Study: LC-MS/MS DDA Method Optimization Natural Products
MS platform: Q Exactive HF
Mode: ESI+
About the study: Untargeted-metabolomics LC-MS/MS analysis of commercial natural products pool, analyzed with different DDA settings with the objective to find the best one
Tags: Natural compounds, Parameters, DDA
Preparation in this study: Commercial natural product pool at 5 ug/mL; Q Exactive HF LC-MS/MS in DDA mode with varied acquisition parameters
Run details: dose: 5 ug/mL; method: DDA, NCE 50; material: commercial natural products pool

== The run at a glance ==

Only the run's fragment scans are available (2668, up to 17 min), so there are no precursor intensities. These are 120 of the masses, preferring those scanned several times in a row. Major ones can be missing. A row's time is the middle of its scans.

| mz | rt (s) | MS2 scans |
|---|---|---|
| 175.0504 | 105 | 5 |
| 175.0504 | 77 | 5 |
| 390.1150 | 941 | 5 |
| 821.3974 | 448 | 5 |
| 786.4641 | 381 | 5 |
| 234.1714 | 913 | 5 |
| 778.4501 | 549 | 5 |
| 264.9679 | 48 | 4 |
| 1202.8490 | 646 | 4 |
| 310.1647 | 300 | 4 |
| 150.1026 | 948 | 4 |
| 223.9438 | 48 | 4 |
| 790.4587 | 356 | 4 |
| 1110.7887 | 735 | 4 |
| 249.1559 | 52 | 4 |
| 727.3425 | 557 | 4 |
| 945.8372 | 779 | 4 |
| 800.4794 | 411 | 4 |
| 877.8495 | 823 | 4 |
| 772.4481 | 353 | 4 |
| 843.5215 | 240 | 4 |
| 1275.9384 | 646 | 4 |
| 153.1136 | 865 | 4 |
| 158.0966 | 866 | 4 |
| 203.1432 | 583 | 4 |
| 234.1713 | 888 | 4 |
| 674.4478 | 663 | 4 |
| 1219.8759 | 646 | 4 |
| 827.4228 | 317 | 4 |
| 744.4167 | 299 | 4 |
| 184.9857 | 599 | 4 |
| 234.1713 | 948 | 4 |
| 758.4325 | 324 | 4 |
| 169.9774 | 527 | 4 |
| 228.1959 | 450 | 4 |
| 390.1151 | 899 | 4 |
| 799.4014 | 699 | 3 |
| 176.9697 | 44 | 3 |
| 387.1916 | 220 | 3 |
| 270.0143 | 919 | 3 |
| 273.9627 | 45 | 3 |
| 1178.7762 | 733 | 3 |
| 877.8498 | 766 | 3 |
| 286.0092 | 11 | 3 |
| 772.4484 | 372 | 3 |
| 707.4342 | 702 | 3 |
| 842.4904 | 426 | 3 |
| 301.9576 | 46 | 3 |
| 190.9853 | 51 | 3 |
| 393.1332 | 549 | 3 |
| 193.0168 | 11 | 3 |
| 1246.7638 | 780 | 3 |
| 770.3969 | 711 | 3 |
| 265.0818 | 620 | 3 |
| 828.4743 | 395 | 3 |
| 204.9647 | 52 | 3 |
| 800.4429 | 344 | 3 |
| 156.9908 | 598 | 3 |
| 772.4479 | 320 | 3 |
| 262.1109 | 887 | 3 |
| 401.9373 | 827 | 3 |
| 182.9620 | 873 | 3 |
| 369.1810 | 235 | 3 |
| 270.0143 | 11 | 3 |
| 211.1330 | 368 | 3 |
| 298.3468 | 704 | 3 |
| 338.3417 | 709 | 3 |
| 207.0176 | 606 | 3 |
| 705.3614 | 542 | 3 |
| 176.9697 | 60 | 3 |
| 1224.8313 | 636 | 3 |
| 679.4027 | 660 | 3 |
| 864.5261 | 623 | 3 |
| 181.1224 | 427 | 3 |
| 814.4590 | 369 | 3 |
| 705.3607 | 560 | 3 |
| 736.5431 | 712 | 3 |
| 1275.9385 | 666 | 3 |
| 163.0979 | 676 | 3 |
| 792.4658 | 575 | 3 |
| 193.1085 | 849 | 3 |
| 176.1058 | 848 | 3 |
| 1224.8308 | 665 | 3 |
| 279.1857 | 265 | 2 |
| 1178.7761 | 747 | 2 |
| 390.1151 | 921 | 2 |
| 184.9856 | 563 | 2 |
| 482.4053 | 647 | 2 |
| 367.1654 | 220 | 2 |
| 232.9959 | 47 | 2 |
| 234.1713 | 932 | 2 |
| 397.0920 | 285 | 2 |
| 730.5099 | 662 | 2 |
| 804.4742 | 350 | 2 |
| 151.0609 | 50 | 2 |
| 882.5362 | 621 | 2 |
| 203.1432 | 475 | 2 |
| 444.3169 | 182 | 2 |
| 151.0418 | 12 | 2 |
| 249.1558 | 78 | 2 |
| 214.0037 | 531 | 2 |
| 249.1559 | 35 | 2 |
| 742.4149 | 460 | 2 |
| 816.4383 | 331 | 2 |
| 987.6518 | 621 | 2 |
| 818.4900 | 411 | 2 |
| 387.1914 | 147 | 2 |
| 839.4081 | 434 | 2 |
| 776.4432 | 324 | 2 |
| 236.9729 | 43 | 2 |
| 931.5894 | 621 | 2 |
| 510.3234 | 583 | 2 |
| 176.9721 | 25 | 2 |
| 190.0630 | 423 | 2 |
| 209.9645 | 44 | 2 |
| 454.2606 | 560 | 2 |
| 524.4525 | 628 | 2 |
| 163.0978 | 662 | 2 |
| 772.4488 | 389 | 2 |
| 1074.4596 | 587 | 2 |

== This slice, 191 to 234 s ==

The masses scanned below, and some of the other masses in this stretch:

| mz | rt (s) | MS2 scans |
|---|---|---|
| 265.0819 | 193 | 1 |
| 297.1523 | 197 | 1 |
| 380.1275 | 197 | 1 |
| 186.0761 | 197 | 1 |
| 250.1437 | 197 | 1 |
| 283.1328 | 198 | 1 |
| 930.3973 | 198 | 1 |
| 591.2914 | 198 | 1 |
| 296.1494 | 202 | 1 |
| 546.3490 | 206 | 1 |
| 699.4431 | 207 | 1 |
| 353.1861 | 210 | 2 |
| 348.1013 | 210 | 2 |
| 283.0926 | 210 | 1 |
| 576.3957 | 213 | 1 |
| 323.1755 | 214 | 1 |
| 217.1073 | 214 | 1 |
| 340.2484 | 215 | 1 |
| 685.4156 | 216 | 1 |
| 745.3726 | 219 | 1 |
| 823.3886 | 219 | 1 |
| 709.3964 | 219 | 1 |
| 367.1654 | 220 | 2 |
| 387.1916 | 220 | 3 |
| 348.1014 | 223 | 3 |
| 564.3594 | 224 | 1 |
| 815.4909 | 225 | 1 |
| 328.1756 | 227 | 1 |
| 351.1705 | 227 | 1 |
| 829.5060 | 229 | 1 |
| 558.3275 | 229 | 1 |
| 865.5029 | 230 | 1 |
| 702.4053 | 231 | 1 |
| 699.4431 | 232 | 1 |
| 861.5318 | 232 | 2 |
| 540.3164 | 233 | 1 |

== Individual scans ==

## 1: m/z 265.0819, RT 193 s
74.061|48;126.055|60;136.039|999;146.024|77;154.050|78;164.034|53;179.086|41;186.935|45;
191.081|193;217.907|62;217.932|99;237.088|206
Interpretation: Composition C12H13N2O5+; not identified further. Confidence 0.99.
Ranked candidates: CC1OC(=O)C1NC(=O)c1cccc(NC=O)c1O as [M+H]+ (in silico): 0.07; Streptomyceamide B, CC1OC(=O)c2cccc(NC=O)c2OC(=O)C1N as [M+H]+: 0.07; N-(3-formamido-2-hydroxybenzoyl)-l-threonine, CC(O)C(NC(=O)c1cccc(NC=O)c1O)C(=O)O as [M+H-H2O]+: 0.06; CC1OC(c2cccc(NC=O)c2O)=NC1C(=O)O as [M+H]+ (in silico): 0.06; not listed: 0.74
Fragment ions: 74.061 C3H8NO+; 126.055 C6H8NO2+; 136.039 C7H6NO2+; 154.050 C7H8NO3+; 164.034 C8H6NO3+; 191.081 C10H11N2O2+; 237.088 C11H13N2O4+

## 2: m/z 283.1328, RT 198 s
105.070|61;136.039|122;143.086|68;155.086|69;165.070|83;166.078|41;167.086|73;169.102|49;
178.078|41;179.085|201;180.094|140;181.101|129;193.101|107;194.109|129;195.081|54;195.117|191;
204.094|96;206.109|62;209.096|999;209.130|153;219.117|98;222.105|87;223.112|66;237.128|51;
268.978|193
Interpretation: Composition C18H19O3+; not identified further. Confidence 1.00.
Fragment ions: 105.070 C8H9+; 143.086 C11H11+; 155.086 C12H11+; 165.070 C13H9+; 167.086 C13H11+; 169.102 C13H13+; 179.085 C14H11+; 180.094 C14H12+•; 181.101 C14H13+; 193.101 C15H13+; 194.109 C15H14+•; 195.081 C14H11O+; 195.117 C15H15+; 209.096 C15H13O+; 219.117 C17H15+; 223.112 C16H15O+; 237.128 C17H17O+

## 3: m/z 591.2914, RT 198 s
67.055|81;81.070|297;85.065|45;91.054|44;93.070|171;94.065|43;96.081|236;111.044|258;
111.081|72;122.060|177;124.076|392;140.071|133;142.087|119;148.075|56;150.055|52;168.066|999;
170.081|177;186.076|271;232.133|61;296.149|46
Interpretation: Composition C30H43N2O10+; not identified further. Confidence 0.98.
Fragment ions: 67.055 C5H7+; 81.070 C6H9+; 85.065 C5H9O+; 91.054 C7H7+; 93.070 C7H9+; 94.065 C6H8N+; 96.081 C6H10N+; 111.044 C6H7O2+; 111.081 C7H11O+; 122.060 C7H8NO+; 124.076 C7H10NO+; 140.071 C7H10NO2+; 142.087 C7H12NO2+; 148.075 C9H10NO+; 150.055 C8H8NO2+; 168.066 C8H10NO3+; 170.081 C8H12NO3+; 186.076 C8H12NO4+; 232.133 C14H18NO2+

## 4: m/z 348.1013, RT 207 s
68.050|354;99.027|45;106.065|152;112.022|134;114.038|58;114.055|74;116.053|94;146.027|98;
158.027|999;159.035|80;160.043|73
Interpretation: Ion C16H18N3O4S+, likely [M+H]+ of C16H17N3O4S; structure open. Confidence 0.95. Likely class: Lactams.
Fragment ions: 68.050 C4H6N+; 99.027 C5H7S+; 106.065 C7H8N+; 112.022 C5H6NS+; 114.038 C5H8NS+; 114.055 C5H8NO2+; 116.053 C5H10NS+; 146.027 C5H8NO2S+; 158.027 C6H8NO2S+; 160.043 C6H10NO2S+

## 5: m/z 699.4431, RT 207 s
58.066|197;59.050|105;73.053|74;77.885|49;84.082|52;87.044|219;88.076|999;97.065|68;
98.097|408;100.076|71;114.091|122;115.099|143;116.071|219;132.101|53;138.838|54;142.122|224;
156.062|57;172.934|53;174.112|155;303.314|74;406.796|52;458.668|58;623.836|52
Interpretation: [M+H]+ of C36H62N2O11; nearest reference CN(C)C1C(O)C(C)OC(OC2C(CC=O)CC(C)C(OC3CCC(N(C)C)C(C)O3)C=CC=CCC(C)OC(=O)CC(O)C2OC)C1O, or a close isomer.
Fragment ions: 58.066 C3H8N+; 59.050 C3H7O+; 84.082 C5H10N+; 87.044 C4H7O2+; 88.076 C4H10NO+; 97.065 C6H9O+; 98.097 C6H12N+; 100.076 C5H10NO+; 114.091 C6H12NO+; 116.071 C5H10NO2+; 142.122 C8H16NO+; 174.112 C8H16NO3+

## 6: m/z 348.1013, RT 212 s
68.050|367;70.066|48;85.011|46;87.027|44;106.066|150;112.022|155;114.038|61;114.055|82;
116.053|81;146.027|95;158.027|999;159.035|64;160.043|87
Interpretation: Ion C16H18N3O4S+, likely [M+H]+ of C16H17N3O4S; structure open. Confidence 0.95. Likely class: Lactams.
Fragment ions: 68.050 C4H6N+; 70.066 C4H8N+; 85.011 C4H5S+; 87.027 C4H7S+; 106.066 C7H8N+; 112.022 C5H6NS+; 114.038 C5H8NS+; 114.055 C5H8NO2+; 116.053 C5H10NS+; 146.027 C5H8NO2S+; 158.027 C6H8NO2S+; 160.043 C6H10NO2S+

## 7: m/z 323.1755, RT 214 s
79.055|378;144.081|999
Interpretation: Composition C20H23N2O2+; not identified further. Confidence 1.00.
Fragment ions: 79.055 C6H7+; 144.081 C10H10N+

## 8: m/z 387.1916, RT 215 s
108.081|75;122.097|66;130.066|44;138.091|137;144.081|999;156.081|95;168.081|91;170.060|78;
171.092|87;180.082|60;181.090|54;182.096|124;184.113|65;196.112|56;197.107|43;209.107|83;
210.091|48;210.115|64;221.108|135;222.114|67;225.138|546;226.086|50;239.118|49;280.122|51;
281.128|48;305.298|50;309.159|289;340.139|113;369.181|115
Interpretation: Ion C21H27N2O5+, likely [M+H]+ of C21H26N2O5; structure open. Confidence 0.98.
Ranked candidates for C21H26N2O5 [M+H]+: COC(=O)C1(O)C(O)C23CCC14Nc1ccccc1C41CCN(CCC2O)C31 (in silico): 0.12; CCC12C3OC3CN3CCC4(c5ccccc5NC4C(O)(C(=O)OC)C1O)C32 (in silico): 0.03; not listed: 0.85
Fragment ions: 108.081 C7H10N+; 122.097 C8H12N+; 130.066 C9H8N+; 138.091 C8H12NO+; 144.081 C10H10N+; 156.081 C11H10N+; 168.081 C12H10N+; 170.060 C11H8NO+; 171.092 C11H11N2+; 180.082 C13H10N+; 182.096 C13H12N+; 184.113 C13H14N+; 196.112 C14H14N+; 197.107 C13H13N2+; 210.091 C14H12NO+; 221.108 C15H13N2+; 225.138 C15H17N2+; 226.086 C14H12NO2+; 239.118 C15H15N2O+; 369.181 C21H25N2O4+

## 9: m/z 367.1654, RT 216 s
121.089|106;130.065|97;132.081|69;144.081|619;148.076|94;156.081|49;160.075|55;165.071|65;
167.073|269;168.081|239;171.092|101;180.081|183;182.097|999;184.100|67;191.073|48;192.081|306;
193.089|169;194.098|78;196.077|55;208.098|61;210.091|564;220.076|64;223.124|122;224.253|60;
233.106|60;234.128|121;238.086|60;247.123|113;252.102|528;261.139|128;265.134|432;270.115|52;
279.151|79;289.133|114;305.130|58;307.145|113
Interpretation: Ion C21H23N2O4+, likely [M+H]+ of C21H22N2O4; structure open. Confidence 0.78.
Fragment ions: 121.089 C8H11N+•; 130.065 C9H8N+; 132.081 C9H10N+; 144.081 C10H10N+; 148.076 C9H10NO+; 156.081 C11H10N+; 160.075 C10H10NO+; 165.071 C13H9+; 167.073 C12H9N+•; 168.081 C12H10N+; 171.092 C11H11N2+; 180.081 C13H10N+; 182.097 C13H12N+; 192.081 C14H10N+; 193.089 C14H11N+•; 194.098 C14H12N+; 196.077 C13H10NO+; 208.098 C11H14NO3+; 210.091 C14H12NO+; 220.076 C15H10NO+; 223.124 C15H15N2+; 234.128 C17H16N+; 238.086 C15H12NO2+; 247.123 C17H15N2+; 252.102 C16H14NO2+; 261.139 C18H17N2+; 265.134 C17H17N2O+; 305.130 C19H17N2O2+; 307.145 C19H19N2O2+

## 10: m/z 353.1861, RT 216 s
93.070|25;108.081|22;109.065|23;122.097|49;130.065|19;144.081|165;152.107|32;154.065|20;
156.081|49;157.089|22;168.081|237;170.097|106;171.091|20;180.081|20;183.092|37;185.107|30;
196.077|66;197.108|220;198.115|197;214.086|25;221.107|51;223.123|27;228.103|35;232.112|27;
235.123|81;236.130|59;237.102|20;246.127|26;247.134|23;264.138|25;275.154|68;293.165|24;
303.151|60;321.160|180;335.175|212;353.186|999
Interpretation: Ion C21H25N2O3+, likely [M+H]+ of C21H24N2O3; structure open. Confidence 0.83.
Ranked candidates for C21H24N2O3 [M+H]+: COC(=O)C1C(O)CCC2CN3CCc4c([nH]c5ccccc45)C3=CC21: 0.24; not listed: 0.76
Fragment ions: 93.070 C7H9+; 108.081 C7H10N+; 109.065 C7H9O+; 122.097 C8H12N+; 130.065 C9H8N+; 144.081 C10H10N+; 152.107 C9H14NO+; 154.065 C11H8N+; 156.081 C11H10N+; 168.081 C12H10N+; 170.097 C12H12N+; 171.091 C11H11N2+; 180.081 C13H10N+; 183.092 C12H11N2+; 185.107 C12H13N2+; 196.077 C13H10NO+; 197.108 C13H13N2+; 198.115 C13H14N2+•; 214.086 C13H12NO2+; 221.107 C15H13N2+; 223.123 C15H15N2+; 228.103 C14H14NO2+; 232.112 C17H14N+; 235.123 C16H15N2+; 237.102 C15H13N2O+; 247.134 C15H19O3+; 264.138 C18H18NO+; 293.165 C19H21N2O+; 303.151 C20H19N2O+; 321.160 C20H21N2O2+; 335.175 C21H23N2O2+; 353.186 C21H25N2O3+ precursor

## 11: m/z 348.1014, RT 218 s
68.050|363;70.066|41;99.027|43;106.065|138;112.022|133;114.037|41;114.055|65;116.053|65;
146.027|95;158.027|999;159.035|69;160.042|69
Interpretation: Ion C16H18N3O4S+, likely [M+H]+ of C16H17N3O4S; structure open. Confidence 0.96. Likely class: Lactams.
Fragment ions: 68.050 C4H6N+; 70.066 C4H8N+; 99.027 C5H7S+; 106.065 C7H8N+; 112.022 C5H6NS+; 114.037 C5H8NS+; 114.055 C5H8NO2+; 116.053 C5H10NS+; 146.027 C5H8NO2S+; 158.027 C6H8NO2S+; 160.042 C6H10NO2S+

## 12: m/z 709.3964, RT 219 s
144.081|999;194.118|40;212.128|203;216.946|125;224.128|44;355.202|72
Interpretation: Composition C42H53N4O6+; not identified further. Confidence 1.00.
Fragment ions: 144.081 C10H10N+; 194.118 C11H16NO2+; 212.128 C11H18NO3+; 224.128 C12H18NO3+; 355.202 C21H27N2O3+

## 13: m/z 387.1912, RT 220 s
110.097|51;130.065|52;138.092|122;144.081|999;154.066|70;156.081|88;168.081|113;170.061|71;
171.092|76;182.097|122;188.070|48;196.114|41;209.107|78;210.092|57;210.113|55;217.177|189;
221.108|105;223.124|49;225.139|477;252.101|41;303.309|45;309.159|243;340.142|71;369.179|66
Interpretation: Ion C21H27N2O5+, likely [M+H]+ of C21H26N2O5; structure open. Confidence 0.98.
Ranked candidates for C21H26N2O5 [M+H]+: COC(=O)C1(O)C(O)C23CCC14Nc1ccccc1C41CCN(CCC2O)C31 (in silico): 0.12; CCC12C3OC3CN3CCC4(c5ccccc5NC4C(O)(C(=O)OC)C1O)C32 (in silico): 0.03; not listed: 0.85
Fragment ions: 110.097 C7H12N+; 130.065 C9H8N+; 138.092 C8H12NO+; 144.081 C10H10N+; 154.066 C11H8N+; 156.081 C11H10N+; 168.081 C12H10N+; 170.061 C11H8NO+; 171.092 C11H11N2+; 182.097 C13H12N+; 209.107 C14H13N2+; 210.092 C14H12NO+; 210.113 C11H16NO3+; 221.108 C15H13N2+; 223.124 C15H15N2+; 225.139 C15H17N2+

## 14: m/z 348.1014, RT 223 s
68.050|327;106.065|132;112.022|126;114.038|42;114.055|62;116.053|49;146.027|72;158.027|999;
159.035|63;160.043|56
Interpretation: Ion C16H18N3O4S+, likely [M+H]+ of C16H17N3O4S; structure open. Confidence 0.96. Likely class: Lactams.
Fragment ions: 68.050 C4H6N+; 106.065 C7H8N+; 112.022 C5H6NS+; 114.038 C5H8NS+; 114.055 C5H8NO2+; 116.053 C5H10NS+; 146.027 C5H8NO2S+; 158.027 C6H8NO2S+; 160.043 C6H10NO2S+

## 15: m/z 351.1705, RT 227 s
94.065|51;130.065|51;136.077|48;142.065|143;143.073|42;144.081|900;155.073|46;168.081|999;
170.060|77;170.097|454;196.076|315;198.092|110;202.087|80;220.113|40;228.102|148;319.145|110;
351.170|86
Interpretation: Ion C21H23N2O3+, likely [M+H]+ of C21H22N2O3; structure open. Confidence 0.78.
Ranked candidates for C21H22N2O3 [M+H]+: CCC12C=CC(=O)N3CCC4(C(=C(C(=O)OC)C1)Nc1ccccc14)C32: 0.16; COC(=O)C1=C2Nc3ccccc3C23CCN2CC(=O)C=C(C)C(C1)C23: 0.05; not listed: 0.79
Fragment ions: 94.065 C6H8N+; 130.065 C9H8N+; 136.077 C8H10NO+; 142.065 C10H8N+; 144.081 C10H10N+; 168.081 C12H10N+; 170.060 C11H8NO+; 170.097 C12H12N+; 196.076 C13H10NO+; 198.092 C13H12NO+; 202.087 C12H12NO2+; 220.113 C16H14N+; 228.102 C14H14NO2+; 319.145 C20H19N2O2+; 351.170 C21H23N2O3+ precursor

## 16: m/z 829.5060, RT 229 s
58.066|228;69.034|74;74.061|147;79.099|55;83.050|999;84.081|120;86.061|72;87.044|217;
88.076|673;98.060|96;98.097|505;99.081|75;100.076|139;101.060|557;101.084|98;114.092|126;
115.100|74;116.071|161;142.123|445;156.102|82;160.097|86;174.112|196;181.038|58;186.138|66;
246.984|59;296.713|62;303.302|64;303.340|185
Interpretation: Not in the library, but it fragments like Spiramycin (COC1C(O)CC(=O)OC(C)CC=CC=CC(OC2CCC(N(C)C)C(C)O2)C(C)CC(CC=O)C1OC1OC(C)C(OC2CC(C)(O)C(O)C(C)O2)C(N(C)C)C1O) offset by -14.0157 = -CH2. Formula C42H72N2O14, [M+H]+. Suggests one CH2 fewer (demethylated form or lower homolog). Treat the relationship as a lead only.
Fragment ions: 58.066 C3H8N+; 69.034 C4H5O+; 74.061 C3H8NO+; 83.050 C5H7O+; 84.081 C5H10N+; 86.061 C4H8NO+; 87.044 C4H7O2+; 88.076 C4H10NO+; 98.060 C5H8NO+; 98.097 C6H12N+; 99.081 C6H11O+; 100.076 C5H10NO+; 101.060 C5H9O2+; 114.092 C6H12NO+; 116.071 C5H10NO2+; 142.123 C8H16NO+; 156.102 C8H14NO2+; 160.097 C7H14NO3+; 174.112 C8H16NO3+

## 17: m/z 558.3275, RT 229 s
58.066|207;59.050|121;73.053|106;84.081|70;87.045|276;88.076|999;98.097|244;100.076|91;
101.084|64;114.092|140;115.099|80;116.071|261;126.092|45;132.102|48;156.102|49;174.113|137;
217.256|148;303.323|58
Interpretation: Ion C28H48NO10+, likely [M+H]+ of C28H47NO10; structure open. Confidence 0.94. Likely class: Organooxygen compounds.
Fragment ions: 58.066 C3H8N+; 59.050 C3H7O+; 84.081 C5H10N+; 87.045 C4H7O2+; 88.076 C4H10NO+; 98.097 C6H12N+; 100.076 C5H10NO+; 114.092 C6H12NO+; 116.071 C5H10NO2+; 126.092 C7H12NO+; 132.102 C6H14NO2+; 156.102 C8H14NO2+; 174.113 C8H16NO3+

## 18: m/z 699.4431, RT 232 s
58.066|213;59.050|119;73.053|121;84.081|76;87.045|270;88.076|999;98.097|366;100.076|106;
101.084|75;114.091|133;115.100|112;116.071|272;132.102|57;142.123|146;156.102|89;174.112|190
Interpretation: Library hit: COC1C(O)CC(=O)OC(C)CC=CC=CC(OC2CCC(N(C)C)C(C)O2)C(C)CC(CC=O)C1OC1OC(C)C(O)C(N(C)C)C1O; C36H62N2O11; [M+H]+.
Fragment ions: 58.066 C3H8N+; 59.050 C3H7O+; 84.081 C5H10N+; 87.045 C4H7O2+; 88.076 C4H10NO+; 98.097 C6H12N+; 100.076 C5H10NO+; 114.091 C6H12NO+; 116.071 C5H10NO2+; 132.102 C6H14NO2+; 142.123 C8H16NO+ from *C1CCC(N(C)C)C(C)O1; 156.102 C8H14NO2+; 174.112 C8H16NO3+ from *C1OC(C)C(O)C(N(C)C)C1O

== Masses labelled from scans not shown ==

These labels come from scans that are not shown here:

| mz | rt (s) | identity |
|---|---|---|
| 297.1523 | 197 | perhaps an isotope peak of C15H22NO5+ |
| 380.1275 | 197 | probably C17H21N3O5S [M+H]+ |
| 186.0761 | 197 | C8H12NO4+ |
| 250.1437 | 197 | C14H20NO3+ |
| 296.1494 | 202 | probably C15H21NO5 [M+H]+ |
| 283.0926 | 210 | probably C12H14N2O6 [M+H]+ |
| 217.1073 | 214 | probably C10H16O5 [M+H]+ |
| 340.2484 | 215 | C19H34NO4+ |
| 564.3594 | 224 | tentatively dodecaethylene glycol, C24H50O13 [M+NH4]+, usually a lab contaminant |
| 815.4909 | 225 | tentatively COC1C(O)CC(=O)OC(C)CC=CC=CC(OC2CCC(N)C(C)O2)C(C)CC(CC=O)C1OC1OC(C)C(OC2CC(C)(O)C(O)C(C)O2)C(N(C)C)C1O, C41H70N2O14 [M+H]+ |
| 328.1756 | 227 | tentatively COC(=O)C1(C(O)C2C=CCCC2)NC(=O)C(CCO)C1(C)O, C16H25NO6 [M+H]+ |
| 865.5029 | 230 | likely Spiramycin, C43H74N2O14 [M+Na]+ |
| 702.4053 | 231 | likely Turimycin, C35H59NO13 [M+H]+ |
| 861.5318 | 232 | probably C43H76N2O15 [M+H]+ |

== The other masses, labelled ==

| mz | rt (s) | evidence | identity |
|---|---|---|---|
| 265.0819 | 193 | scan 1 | C12H13N2O5+ |
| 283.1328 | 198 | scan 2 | C18H19O3+ |
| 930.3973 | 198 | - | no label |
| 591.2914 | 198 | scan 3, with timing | probably [2M+H]+ of the molecule that gives 296.1494 (C15H21NO5) |
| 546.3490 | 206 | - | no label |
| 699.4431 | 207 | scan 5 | tentatively COC1C(O)CC(=O)OC(C)CC=CC=CC(OC2CCC(N(C)C)C(C)O2)C(C)CC(CC=O)C1OC1OC(C)C(O)C(N(C)C)C1O or an isomer, C36H62N2O11 [M+H]+ |
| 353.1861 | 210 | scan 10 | probably C21H24N2O3 [M+H]+ |
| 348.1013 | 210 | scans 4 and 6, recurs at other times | probably C16H17N3O4S [M+H]+ (perhaps background, or a peak's tail) |
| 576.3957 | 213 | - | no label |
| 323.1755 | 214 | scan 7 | C20H23N2O2+ |
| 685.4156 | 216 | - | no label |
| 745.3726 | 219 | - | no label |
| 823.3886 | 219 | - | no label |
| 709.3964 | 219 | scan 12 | C42H53N4O6+ |
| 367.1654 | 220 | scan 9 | probably C21H22N2O4 [M+H]+ |
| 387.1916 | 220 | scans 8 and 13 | probably C21H26N2O5 [M+H]+ |
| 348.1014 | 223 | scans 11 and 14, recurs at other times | probably C16H17N3O4S [M+H]+ (perhaps background, or a peak's tail) |
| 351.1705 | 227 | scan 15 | probably C21H22N2O3 [M+H]+ |
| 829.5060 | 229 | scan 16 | probably C42H72N2O14 [M+H]+ |
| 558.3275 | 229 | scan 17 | probably C28H47NO10 [M+H]+ |
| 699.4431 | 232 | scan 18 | putatively COC1C(O)CC(=O)OC(C)CC=CC=CC(OC2CCC(N(C)C)C(C)O2)C(C)CC(CC=O)C1OC1OC(C)C(O)C(N(C)C)C1O, C36H62N2O11 [M+H]+ |
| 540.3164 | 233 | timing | probably [M+H-H2O]+ of the molecule that gives 558.3275 (C28H47NO10) |

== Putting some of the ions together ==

- At 202 s, 2 masses probably come from one molecule, C15H21NO5: 296.1494 [M+H]+ and 591.2914 [2M+H]+.
- At 229 s, 2 masses probably come from one molecule, C28H47NO10: 558.3275 [M+H]+ and 540.3164 [M+H-H2O]+.